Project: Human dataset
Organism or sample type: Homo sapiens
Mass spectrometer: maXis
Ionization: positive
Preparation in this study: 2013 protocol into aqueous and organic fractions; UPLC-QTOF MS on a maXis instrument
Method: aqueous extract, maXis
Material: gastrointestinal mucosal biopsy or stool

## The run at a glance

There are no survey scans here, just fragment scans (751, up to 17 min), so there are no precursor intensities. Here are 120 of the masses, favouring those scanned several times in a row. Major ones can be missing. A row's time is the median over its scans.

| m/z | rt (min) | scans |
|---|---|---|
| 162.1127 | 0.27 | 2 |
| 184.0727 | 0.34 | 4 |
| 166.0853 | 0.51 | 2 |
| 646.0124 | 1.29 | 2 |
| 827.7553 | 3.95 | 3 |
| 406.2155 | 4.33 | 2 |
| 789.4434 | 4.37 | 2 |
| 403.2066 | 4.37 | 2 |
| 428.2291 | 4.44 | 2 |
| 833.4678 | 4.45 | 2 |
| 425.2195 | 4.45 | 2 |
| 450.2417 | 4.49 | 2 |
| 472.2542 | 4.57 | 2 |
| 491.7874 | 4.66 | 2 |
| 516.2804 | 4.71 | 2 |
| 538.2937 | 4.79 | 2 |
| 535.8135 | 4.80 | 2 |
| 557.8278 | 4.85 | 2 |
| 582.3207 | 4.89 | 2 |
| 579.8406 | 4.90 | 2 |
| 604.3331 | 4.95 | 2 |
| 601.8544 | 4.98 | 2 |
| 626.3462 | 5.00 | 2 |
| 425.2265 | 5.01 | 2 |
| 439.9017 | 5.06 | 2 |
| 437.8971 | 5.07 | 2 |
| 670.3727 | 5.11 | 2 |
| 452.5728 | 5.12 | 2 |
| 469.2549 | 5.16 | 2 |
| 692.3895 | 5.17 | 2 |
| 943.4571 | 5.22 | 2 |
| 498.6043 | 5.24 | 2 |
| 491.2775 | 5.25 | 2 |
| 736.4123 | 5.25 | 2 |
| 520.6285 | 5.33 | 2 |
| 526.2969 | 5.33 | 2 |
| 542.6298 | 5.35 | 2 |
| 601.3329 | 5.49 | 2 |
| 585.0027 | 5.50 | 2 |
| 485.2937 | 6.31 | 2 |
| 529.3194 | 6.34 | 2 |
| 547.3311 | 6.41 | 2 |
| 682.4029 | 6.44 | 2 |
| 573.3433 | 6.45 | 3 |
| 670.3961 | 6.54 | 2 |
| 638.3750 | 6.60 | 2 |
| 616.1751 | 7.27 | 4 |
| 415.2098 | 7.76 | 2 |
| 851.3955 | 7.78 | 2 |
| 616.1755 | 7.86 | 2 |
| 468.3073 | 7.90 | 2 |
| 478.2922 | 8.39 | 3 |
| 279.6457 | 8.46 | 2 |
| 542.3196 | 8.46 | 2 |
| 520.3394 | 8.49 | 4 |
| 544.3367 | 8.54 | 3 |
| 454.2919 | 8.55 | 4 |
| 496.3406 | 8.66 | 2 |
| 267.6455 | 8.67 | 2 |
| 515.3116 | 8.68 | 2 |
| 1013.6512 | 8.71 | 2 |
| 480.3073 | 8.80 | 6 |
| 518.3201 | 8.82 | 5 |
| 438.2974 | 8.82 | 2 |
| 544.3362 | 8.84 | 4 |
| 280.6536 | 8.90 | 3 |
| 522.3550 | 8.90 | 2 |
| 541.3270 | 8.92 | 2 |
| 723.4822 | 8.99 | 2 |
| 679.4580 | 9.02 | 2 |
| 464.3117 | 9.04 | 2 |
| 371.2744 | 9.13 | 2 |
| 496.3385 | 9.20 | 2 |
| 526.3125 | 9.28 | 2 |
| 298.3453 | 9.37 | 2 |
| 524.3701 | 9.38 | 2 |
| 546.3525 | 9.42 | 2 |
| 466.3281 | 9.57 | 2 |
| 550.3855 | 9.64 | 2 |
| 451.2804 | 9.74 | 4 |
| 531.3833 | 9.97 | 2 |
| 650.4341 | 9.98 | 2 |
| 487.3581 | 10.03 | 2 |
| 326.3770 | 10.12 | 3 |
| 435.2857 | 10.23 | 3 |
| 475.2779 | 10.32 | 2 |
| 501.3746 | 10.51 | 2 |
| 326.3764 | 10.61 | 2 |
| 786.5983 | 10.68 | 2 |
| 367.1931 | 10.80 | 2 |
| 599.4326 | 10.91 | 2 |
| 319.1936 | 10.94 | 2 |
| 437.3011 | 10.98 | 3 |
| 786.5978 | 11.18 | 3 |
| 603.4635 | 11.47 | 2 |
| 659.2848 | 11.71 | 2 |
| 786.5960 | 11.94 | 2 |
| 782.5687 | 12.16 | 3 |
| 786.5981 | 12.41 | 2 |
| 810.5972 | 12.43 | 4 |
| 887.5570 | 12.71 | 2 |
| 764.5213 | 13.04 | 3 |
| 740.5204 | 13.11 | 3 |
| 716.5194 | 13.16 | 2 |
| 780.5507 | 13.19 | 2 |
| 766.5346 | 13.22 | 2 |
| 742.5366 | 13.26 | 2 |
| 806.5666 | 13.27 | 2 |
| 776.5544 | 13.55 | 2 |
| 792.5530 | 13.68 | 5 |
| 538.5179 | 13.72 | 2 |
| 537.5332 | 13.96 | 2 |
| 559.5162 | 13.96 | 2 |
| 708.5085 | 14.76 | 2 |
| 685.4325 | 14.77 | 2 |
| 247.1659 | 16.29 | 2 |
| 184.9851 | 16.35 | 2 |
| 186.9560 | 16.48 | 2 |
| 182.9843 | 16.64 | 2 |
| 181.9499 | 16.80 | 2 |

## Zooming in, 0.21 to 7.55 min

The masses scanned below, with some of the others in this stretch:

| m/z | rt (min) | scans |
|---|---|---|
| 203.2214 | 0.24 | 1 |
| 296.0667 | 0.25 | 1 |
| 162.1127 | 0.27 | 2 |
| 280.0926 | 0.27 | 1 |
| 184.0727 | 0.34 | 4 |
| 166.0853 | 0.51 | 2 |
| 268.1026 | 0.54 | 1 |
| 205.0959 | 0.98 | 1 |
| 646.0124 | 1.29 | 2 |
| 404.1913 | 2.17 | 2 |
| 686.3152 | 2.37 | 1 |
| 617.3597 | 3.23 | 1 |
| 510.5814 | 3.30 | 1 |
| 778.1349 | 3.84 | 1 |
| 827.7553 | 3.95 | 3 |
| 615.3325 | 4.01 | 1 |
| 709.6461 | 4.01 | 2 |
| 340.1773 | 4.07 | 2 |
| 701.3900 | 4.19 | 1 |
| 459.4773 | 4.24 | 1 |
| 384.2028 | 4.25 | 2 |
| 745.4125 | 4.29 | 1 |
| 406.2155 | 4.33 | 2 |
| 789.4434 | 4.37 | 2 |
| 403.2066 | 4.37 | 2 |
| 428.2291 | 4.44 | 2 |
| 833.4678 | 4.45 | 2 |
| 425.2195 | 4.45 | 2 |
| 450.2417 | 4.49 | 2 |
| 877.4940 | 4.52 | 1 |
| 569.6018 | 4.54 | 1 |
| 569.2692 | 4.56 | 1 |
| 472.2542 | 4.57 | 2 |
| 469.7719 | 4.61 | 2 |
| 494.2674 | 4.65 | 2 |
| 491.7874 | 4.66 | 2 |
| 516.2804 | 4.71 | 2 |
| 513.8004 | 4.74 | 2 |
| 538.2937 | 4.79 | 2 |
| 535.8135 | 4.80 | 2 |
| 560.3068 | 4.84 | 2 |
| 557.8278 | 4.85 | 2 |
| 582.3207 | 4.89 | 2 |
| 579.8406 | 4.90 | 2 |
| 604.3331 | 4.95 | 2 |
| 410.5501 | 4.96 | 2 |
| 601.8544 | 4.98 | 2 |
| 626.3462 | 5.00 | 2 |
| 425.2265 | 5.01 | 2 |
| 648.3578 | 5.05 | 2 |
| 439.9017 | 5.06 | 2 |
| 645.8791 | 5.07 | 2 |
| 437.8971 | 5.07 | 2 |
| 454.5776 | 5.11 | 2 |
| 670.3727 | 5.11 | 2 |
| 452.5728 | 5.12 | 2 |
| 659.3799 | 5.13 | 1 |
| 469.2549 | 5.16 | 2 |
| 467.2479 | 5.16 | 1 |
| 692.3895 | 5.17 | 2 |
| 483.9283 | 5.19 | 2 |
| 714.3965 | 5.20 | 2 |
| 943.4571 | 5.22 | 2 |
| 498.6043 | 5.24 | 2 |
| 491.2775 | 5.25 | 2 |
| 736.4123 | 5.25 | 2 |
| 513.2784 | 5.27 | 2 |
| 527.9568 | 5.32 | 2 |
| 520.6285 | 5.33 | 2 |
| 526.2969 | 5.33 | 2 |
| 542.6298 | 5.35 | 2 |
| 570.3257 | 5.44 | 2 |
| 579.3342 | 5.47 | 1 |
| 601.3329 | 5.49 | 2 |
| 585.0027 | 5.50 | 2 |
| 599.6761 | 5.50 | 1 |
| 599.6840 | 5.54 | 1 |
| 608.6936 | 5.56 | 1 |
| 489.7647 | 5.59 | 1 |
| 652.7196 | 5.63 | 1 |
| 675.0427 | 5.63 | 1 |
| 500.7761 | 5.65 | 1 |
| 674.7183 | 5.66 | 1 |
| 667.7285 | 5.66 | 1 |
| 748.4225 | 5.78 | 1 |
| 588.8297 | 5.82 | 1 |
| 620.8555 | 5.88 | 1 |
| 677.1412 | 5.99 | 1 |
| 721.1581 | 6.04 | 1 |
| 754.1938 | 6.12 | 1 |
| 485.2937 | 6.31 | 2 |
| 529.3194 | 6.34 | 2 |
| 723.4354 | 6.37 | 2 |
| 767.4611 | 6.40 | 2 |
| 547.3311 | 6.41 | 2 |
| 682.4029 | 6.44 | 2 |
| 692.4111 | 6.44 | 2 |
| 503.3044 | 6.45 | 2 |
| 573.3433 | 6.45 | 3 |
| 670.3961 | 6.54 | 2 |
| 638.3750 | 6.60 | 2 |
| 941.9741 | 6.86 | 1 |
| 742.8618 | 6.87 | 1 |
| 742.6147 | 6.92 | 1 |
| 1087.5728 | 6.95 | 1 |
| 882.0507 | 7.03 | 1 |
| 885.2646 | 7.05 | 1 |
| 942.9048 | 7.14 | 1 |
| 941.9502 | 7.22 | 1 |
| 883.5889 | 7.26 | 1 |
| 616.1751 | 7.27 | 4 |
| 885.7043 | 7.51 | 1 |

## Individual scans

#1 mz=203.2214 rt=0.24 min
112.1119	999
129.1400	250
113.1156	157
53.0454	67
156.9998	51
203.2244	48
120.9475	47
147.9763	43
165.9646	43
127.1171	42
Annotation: Ion formula probably C10H27N4+. Much of the strong signal is not assigned to this ion.

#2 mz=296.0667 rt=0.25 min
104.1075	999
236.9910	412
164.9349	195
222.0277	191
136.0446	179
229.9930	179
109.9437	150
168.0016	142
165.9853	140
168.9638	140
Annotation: By mass alone: 104.1075 C5H14NO+. Possible markers: 104.1075 (choline).

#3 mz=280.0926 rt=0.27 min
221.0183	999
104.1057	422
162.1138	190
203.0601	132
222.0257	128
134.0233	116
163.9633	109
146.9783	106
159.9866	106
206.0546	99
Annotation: [M+Na]+ of C8H20NO6P; best candidate, uncertain: Glycero-3-phosphocholine, C[N+](C)(C)CCOP(=O)([O-])OCC(O)CO.
Candidates for C8H20NO6P [M+Na]+, with the chance of each:
- Glycero-3-phosphocholine, C[N+](C)(C)CCOP(=O)([O-])OCC(O)CO (58%)
- not listed (42%)
Peaks:
- 221.0183 C5H11NaO6P+
- 206.0546 C5H14NNaO4P+
- 104.1057 C5H14NO+

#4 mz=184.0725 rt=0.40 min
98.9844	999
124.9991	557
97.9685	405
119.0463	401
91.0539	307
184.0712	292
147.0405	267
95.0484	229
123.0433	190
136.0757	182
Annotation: The ion is C5H15NO4P+. A better scan would help confirm this.
Peaks:
- 184.0712 precursor
- 124.9991 C2H6O4P+
- 98.9844 H4O4P+

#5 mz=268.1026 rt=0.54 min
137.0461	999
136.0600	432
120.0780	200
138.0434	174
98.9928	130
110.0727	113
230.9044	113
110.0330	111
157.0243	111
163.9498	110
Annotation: Ion formula probably C10H14N5O4+.
Peaks:
- 157.0243 C5H5N2O4+
- 137.0461 C5H5N4O+

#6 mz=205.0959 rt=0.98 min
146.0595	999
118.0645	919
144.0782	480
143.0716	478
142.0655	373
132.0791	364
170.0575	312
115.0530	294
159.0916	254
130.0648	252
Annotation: [M+H]+ of C11H12N2O2, probably Tryptophan, NC(Cc1c[nH]c2ccccc12)C(=O)O. Likely class: Indoles and derivatives.
Candidates for C11H12N2O2 [M+H]+, with the chance of each:
- Tryptophan, NC(Cc1c[nH]c2ccccc12)C(=O)O (70%)
- not listed (30%)
Peaks:
- 159.0916 C10H11N2+ tryptophan immonium
- 146.0595 C9H8NO+
- 142.0655 C10H8N+
- 132.0791 C9H10N+ (*Cc1c[nH]c2ccccc12)
- 130.0648 C9H8N+ indolylmethyl (quinolinium)
- 118.0645 C8H8N+ (*c1c[nH]c2ccccc12)
- 115.0530 C9H7+

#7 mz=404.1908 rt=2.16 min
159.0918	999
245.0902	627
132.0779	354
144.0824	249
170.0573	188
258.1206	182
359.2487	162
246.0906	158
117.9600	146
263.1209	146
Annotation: Ion formula probably C19H26N5O5+.
Candidates for C19H25N5O5 [M+H]+, with the chance of each:
- CC(NC(=O)C(N)Cc1c[nH]c2ccccc12)C(=O)NC(CCC(N)=O)C(=O)O (7%)
- CC(NC(=O)C(CCC(N)=O)NC(=O)C(N)Cc1c[nH]c2ccccc12)C(=O)O (6%)
- CC(NC(=O)C(N)Cc1c[nH]c2ccccc12)C(=O)NC(C)C(=O)NCC(=O)O (in silico) (5%)
- not listed (82%)
Peaks:
- 245.0902 C13H13N2O3+
- 159.0918 C10H11N2+

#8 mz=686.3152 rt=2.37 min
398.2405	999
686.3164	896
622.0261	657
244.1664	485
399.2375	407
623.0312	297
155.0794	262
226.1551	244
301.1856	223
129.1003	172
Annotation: Ion C29H48N7O10S+, likely [M+H]+ of C29H47N7O10S; structure open. A better scan would help confirm this.
Candidates for C29H47N7O10S [M+H]+, with the chance of each:
- CSCCC(NC(C)=O)C(=O)NC(CC(=O)O)C(=O)N1CCCC1C(=O)NCC(=O)N1CCCC1C(=O)NC(CCCCN)C(=O)O (in silico) (17%)
- not listed (83%)
Peaks:
- 686.3164 precursor
- 301.1856 C13H25N4O4+
- 226.1551 C11H20N3O2+

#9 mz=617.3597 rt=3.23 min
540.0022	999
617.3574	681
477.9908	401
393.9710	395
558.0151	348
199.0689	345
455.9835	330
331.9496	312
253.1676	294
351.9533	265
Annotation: Ion formula probably C26H49N8O9+. A better scan would help confirm this. Much of the strong signal is not assigned to this ion.

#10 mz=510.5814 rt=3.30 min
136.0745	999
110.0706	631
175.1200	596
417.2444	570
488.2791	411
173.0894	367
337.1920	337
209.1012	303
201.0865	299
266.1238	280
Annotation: Unassigned.

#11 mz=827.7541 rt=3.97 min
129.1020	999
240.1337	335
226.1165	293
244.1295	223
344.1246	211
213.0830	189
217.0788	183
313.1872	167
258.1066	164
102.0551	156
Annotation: By mass alone: 102.0551 C4H8NO2+.

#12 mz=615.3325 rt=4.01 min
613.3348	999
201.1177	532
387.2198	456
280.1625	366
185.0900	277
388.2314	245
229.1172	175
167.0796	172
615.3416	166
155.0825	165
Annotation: Ion C27H47N6O10+, likely [M+H]+ of C27H46N6O10; structure open. Likely class: Polypeptides. A better scan would help confirm this.

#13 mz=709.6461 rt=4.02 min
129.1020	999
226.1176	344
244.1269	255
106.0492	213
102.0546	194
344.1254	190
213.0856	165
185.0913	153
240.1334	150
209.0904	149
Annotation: By mass alone: 106.0492 C3H8NO3+, 102.0546 C4H8NO2+. Ranked ion formulas (unconfirmed): C43H85N2O5+ 0.17.

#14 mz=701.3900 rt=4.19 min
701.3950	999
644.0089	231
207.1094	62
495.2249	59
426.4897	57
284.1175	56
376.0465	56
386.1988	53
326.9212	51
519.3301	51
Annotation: Ion formula probably C30H62NaO16+. This ion alone may not settle the call.

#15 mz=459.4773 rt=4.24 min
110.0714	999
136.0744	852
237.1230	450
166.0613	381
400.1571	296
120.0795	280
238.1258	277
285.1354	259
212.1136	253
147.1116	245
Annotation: By mass alone: 147.1116 C6H15N2O2+.

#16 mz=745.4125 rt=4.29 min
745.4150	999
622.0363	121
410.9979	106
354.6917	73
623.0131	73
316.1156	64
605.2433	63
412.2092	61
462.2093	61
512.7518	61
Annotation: Ion formula probably C32H66NaO17+. This ion alone may not settle the call.

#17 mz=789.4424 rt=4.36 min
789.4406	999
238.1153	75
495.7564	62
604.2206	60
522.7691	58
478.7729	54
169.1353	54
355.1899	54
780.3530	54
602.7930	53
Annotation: Ion formula probably C34H70NaO18+. This ion alone may not settle the call.

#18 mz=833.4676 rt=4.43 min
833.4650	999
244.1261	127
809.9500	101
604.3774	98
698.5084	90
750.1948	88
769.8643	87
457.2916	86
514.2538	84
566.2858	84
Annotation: Ion formula probably C36H74NaO19+. This ion alone may not settle the call.

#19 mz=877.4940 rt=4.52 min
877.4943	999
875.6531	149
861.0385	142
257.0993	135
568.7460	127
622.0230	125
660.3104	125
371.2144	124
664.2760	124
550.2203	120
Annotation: Ion formula probably C38H78NaO20+. This ion alone may not settle the call. Much of the strong signal is not assigned to this ion.

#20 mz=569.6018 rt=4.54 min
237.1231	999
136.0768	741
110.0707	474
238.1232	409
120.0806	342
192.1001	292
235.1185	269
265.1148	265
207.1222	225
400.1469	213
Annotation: By mass alone: 120.0806 C8H10N+. Possible markers: 120.0806 (phenylalanine immonium).

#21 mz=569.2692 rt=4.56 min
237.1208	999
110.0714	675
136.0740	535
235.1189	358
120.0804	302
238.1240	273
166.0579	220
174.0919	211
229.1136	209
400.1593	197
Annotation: By mass alone: 120.0804 C8H10N+. Possible markers: 120.0804 (phenylalanine immonium).

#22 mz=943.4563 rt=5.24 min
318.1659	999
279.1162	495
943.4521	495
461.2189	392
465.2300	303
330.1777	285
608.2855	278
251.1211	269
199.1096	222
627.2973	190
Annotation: Ion formula probably C45H67N8O12S+.

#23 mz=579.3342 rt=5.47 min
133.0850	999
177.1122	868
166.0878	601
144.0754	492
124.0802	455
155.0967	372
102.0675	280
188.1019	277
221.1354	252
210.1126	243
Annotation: By mass alone: 144.0754 C5H10N3O2+.

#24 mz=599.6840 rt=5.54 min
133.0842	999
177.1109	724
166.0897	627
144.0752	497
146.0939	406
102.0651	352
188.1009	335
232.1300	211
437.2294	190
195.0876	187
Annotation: By mass alone: 144.0752 C5H10N3O2+, 102.0651 C3H8N3O+.

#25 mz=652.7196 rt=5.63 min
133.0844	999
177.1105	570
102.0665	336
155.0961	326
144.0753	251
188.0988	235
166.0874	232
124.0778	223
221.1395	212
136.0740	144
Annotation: By mass alone: 144.0753 C5H10N3O2+.

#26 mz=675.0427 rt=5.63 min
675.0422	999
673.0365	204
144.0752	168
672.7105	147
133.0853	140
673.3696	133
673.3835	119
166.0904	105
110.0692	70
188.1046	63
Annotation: By mass alone: 144.0752 C5H10N3O2+.

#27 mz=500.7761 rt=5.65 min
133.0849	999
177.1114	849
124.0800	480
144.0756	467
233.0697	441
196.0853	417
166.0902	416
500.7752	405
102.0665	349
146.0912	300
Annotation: By mass alone: 146.0912 C5H12N3O2+, 144.0756 C5H10N3O2+.

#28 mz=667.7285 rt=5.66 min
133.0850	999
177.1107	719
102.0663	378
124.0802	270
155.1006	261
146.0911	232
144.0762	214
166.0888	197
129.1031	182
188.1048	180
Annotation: By mass alone: 146.0911 C5H12N3O2+, 129.1031 C6H13N2O+.

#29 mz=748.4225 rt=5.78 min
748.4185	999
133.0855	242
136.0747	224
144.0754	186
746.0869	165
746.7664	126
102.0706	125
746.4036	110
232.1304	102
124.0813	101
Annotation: By mass alone: 144.0754 C5H10N3O2+.

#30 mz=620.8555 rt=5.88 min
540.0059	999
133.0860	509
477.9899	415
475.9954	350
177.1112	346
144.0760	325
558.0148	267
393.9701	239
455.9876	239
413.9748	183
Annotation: Reads as inorganic or metal-containing ion. A better scan would help confirm this.

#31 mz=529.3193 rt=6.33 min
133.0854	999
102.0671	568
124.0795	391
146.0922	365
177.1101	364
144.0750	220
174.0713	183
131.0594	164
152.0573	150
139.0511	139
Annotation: Ion formula probably C24H49O12+. This ion alone may not settle the call.
Peaks:
- 177.1101 C8H17O4+
- 133.0854 C6H13O3+

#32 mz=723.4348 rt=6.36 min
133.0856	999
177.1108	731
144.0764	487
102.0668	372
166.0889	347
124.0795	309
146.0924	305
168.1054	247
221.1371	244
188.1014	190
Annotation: [M+H]+ of C32H66O17; probably HO-PEG16-OH, OCCOCCOCCOCCOCCOCCOCCOCCOCCOCCOCCOCCOCCOCCOCCOCCO or a near isomer.
Candidates for C32H66O17 [M+H]+, with the chance of each:
- HO-PEG16-OH, OCCOCCOCCOCCOCCOCCOCCOCCOCCOCCOCCOCCOCCOCCOCCOCCO (44%)
- not listed (56%)
Peaks:
- 221.1371 C10H21O5+
- 177.1108 C8H17O4+
- 133.0856 C6H13O3+

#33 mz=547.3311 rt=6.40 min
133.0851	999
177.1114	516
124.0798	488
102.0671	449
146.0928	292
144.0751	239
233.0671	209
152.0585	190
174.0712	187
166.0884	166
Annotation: [M+H]+ of C24H50O13; best candidate, uncertain: dodecaethylene glycol, OCCOCCOCCOCCOCCOCCOCCOCCOCCOCCOCCOCCO. Much of the strong signal is not assigned to this ion.

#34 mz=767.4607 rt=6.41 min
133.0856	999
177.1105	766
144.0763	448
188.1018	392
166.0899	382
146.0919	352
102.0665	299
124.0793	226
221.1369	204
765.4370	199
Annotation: [M+H]+ of C34H70O18; best candidate, uncertain: HO-PEG17-OH, OCCOCCOCCOCCOCCOCCOCCOCCOCCOCCOCCOCCOCCOCCOCCOCCOCCO.

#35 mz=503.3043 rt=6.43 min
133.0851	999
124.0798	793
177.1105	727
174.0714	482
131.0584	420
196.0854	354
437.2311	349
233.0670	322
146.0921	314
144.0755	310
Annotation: By mass alone: 144.0755 C5H10N3O2+.

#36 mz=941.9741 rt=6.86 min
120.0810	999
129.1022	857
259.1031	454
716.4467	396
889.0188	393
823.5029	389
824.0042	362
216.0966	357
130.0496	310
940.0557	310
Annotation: By mass alone: 130.0496 C5H8NO3+, 120.0810 C8H10N+. Possible markers: 120.0810 (phenylalanine immonium).

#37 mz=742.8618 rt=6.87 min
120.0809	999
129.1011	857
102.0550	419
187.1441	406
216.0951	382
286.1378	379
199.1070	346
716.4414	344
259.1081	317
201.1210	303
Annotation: By mass alone: 120.0809 C8H10N+, 102.0550 C4H8NO2+. Possible markers: 120.0809 (phenylalanine immonium).

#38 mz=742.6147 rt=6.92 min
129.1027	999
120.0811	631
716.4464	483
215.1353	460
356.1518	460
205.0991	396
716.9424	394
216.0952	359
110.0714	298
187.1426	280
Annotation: By mass alone: 129.1027 C6H13N2O+, 120.0811 C8H10N+. Possible markers: 120.0811 (phenylalanine immonium).

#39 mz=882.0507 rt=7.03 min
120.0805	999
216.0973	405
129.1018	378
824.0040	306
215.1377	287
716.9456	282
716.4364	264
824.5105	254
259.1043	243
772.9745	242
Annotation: By mass alone: 120.0805 C8H10N+. Possible markers: 120.0805 (phenylalanine immonium).

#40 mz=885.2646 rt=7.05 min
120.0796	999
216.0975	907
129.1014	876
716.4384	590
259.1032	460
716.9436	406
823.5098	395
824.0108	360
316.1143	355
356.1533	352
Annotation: No annotation.

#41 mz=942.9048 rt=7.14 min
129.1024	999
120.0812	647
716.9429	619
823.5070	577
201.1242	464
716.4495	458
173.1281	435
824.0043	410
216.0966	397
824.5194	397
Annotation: By mass alone: 120.0812 C8H10N+. Possible markers: 120.0812 (phenylalanine immonium).

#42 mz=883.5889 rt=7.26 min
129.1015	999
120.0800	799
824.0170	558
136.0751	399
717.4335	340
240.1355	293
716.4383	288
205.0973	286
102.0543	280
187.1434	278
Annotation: By mass alone: 102.0543 C4H8NO2+.

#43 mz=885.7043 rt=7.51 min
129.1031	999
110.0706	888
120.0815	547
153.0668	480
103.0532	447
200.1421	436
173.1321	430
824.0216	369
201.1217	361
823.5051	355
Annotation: By mass alone: 173.1321 C13H17+, 129.1031 C6H13N2O+, 120.0815 C8H10N+. Possible markers: 120.0815 (phenylalanine immonium).

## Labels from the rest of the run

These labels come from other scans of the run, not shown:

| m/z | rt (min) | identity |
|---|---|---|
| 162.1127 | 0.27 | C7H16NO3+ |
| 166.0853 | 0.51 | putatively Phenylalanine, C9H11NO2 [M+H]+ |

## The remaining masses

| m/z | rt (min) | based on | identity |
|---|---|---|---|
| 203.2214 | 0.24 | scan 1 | tentatively C10H27N4+ (the spectrum may be mixed) |
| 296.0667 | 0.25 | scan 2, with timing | probably [M+K]+ of the molecule that gives 280.0926 (tentatively Glycero-3-phosphocholine) |
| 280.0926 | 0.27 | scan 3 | tentatively Glycero-3-phosphocholine, C8H20NO6P [M+Na]+ |
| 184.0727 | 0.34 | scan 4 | probably C5H15NO4P+ |
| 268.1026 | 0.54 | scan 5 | tentatively C10H14N5O4+ |
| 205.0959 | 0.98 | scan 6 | likely Tryptophan, C11H12N2O2 [M+H]+ |
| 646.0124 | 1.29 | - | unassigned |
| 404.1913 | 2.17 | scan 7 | tentatively C19H26N5O5+ |
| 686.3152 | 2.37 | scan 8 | probably C29H47N7O10S [M+H]+ |
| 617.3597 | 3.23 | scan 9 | tentatively C26H49N8O9+ (the spectrum may be mixed) |
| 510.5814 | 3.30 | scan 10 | unassigned |
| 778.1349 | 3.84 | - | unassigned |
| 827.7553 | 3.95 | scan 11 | unassigned |
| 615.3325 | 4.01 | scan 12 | probably C27H46N6O10 [M+H]+ |
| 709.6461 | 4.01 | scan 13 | unassigned |
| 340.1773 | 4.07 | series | likely an ethoxylated polymer, in a series 44.026 Da apart in neutral mass |
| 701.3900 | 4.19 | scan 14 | tentatively C30H62NaO16+, in a PEG-type series, so probably a contaminant |
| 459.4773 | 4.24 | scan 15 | unassigned |
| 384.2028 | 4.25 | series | likely an ethoxylated polymer, in a series 44.026 Da apart in neutral mass |
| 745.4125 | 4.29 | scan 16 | tentatively C32H66NaO17+, in a PEG-type series, so probably a contaminant |
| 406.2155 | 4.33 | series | likely an ethoxylated polymer, in a series 44.026 Da apart in neutral mass |
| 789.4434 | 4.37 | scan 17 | tentatively C34H70NaO18+, in a PEG-type series, so probably a contaminant |
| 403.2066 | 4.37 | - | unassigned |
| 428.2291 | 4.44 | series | likely an ethoxylated polymer, in a series 44.026 Da apart in neutral mass |
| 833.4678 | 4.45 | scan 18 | tentatively C36H74NaO19+, in a PEG-type series, so probably a contaminant |
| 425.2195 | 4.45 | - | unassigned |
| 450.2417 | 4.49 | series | likely an ethoxylated polymer, in a series 44.026 Da apart in neutral mass |
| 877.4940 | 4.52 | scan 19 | tentatively C38H78NaO20+ (the spectrum may be mixed), in a PEG-type series, so probably a contaminant |
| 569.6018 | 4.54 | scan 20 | unassigned |
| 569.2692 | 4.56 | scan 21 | unassigned |
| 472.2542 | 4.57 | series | likely an ethoxylated polymer, in a series 44.026 Da apart in neutral mass |
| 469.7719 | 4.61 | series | likely an ethoxylated polymer, in a series 44.026 Da apart in neutral mass |
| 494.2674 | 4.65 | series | likely an ethoxylated polymer, in a series 44.026 Da apart in neutral mass |
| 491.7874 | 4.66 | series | likely an ethoxylated polymer, in a series 44.026 Da apart in neutral mass |
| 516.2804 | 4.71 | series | likely an ethoxylated polymer, in a series 44.026 Da apart in neutral mass |
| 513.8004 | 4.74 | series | likely an ethoxylated polymer, in a series 44.026 Da apart in neutral mass |
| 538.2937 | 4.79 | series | likely an ethoxylated polymer, in a series 44.026 Da apart in neutral mass |
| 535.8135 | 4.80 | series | likely an ethoxylated polymer, in a series 44.026 Da apart in neutral mass |
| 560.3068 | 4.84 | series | likely an ethoxylated polymer, in a series 44.026 Da apart in neutral mass |
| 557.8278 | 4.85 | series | likely an ethoxylated polymer, in a series 44.026 Da apart in neutral mass |
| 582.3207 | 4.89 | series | likely an ethoxylated polymer, in a series 44.026 Da apart in neutral mass |
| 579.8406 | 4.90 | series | likely an ethoxylated polymer, in a series 44.026 Da apart in neutral mass |
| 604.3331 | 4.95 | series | likely an ethoxylated polymer, in a series 44.026 Da apart in neutral mass |
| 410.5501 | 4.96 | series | likely an ethoxylated polymer, in a series 44.026 Da apart in neutral mass |
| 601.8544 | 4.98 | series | likely an ethoxylated polymer, in a series 44.026 Da apart in neutral mass |
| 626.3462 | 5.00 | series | likely an ethoxylated polymer, in a series 44.026 Da apart in neutral mass |
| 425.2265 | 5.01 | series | likely an ethoxylated polymer, in a series 44.026 Da apart in neutral mass |
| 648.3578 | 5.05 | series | likely an ethoxylated polymer, in a series 44.026 Da apart in neutral mass |
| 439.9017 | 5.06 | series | likely an ethoxylated polymer, in a series 44.026 Da apart in neutral mass |
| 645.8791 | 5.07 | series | likely an ethoxylated polymer, in a series 44.026 Da apart in neutral mass |
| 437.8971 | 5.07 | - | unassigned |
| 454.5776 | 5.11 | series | likely an ethoxylated polymer, in a series 44.026 Da apart in neutral mass |
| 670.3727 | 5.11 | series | likely an ethoxylated polymer, in a series 44.026 Da apart in neutral mass |
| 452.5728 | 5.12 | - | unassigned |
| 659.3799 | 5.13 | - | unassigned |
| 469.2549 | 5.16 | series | likely an ethoxylated polymer, in a series 44.026 Da apart in neutral mass |
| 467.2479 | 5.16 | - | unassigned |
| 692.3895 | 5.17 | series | likely an ethoxylated polymer, in a series 44.026 Da apart in neutral mass |
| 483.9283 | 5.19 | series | likely an ethoxylated polymer, in a series 44.026 Da apart in neutral mass |
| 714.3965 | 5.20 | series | likely an ethoxylated polymer, in a series 44.026 Da apart in neutral mass |
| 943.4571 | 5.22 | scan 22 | tentatively C45H67N8O12S+ |
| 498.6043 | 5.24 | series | likely an ethoxylated polymer, in a series 44.026 Da apart in neutral mass |
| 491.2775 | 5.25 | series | likely an ethoxylated polymer, in a series 44.026 Da apart in neutral mass |
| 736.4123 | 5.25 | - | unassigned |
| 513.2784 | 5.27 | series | likely an ethoxylated polymer, in a series 44.026 Da apart in neutral mass |
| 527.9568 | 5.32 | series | likely an ethoxylated polymer, in a series 44.026 Da apart in neutral mass |
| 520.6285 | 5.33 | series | likely an ethoxylated polymer, in a series 44.026 Da apart in neutral mass |
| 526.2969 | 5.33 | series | likely an ethoxylated polymer, in a series 44.026 Da apart in neutral mass |
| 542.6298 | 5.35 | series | likely an ethoxylated polymer, in a series 44.026 Da apart in neutral mass |
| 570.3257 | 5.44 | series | likely an ethoxylated polymer, in a series 44.026 Da apart in neutral mass |
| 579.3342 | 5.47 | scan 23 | unassigned |
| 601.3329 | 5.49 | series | likely an ethoxylated polymer, in a series 44.026 Da apart in neutral mass |
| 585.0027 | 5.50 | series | likely an ethoxylated polymer, in a series 44.026 Da apart in neutral mass |
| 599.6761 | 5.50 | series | likely an ethoxylated polymer, in a series 44.026 Da apart in neutral mass |
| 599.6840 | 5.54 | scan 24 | unassigned |
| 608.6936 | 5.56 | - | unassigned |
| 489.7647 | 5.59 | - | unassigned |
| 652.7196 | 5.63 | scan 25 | unassigned |
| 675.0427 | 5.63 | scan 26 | unassigned |
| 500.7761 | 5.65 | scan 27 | unassigned |
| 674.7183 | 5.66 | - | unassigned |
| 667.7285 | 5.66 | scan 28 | unassigned |
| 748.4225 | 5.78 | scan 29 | unassigned |
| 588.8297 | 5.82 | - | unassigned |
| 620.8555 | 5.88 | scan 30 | probably an inorganic or metal-containing ion |
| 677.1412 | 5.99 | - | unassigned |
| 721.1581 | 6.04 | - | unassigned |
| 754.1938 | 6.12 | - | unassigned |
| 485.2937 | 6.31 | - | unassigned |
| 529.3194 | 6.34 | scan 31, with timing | probably [M+H-H2O]+ of the molecule that gives 547.3311 (tentatively dodecaethylene glycol), usually a lab contaminant |
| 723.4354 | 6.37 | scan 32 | likely HO-PEG16-OH or an isomer, C32H66O17 [M+H]+, usually a lab contaminant |
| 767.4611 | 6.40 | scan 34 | tentatively HO-PEG17-OH, C34H70O18 [M+H]+, usually a lab contaminant |
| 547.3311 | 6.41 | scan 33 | tentatively dodecaethylene glycol, C24H50O13 [M+H]+ (the spectrum may be mixed), usually a lab contaminant |
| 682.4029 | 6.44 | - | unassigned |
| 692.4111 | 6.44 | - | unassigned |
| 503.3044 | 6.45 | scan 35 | unassigned |
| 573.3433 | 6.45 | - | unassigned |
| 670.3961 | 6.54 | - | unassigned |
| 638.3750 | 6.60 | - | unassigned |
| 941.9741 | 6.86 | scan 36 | unassigned |
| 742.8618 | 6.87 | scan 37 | unassigned |
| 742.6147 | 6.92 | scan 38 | unassigned |
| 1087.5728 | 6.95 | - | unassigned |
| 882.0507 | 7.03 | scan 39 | unassigned |
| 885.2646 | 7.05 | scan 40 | unassigned |
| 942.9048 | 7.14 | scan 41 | unassigned |
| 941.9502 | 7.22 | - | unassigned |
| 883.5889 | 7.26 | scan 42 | unassigned |
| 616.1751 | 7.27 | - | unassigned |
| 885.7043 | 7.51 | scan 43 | unassigned |

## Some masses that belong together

- At 0.27 min, 2 masses probably come from one molecule, tentatively Glycero-3-phosphocholine (C8H20NO6P): 280.0926 [M+Na]+ and 296.0667 [M+K]+.
- At 6.41 min, 2 masses probably come from one molecule, tentatively dodecaethylene glycol (C24H50O13), usually a lab contaminant: 547.3311 [M+H]+ and 529.3194 [M+H-H2O]+.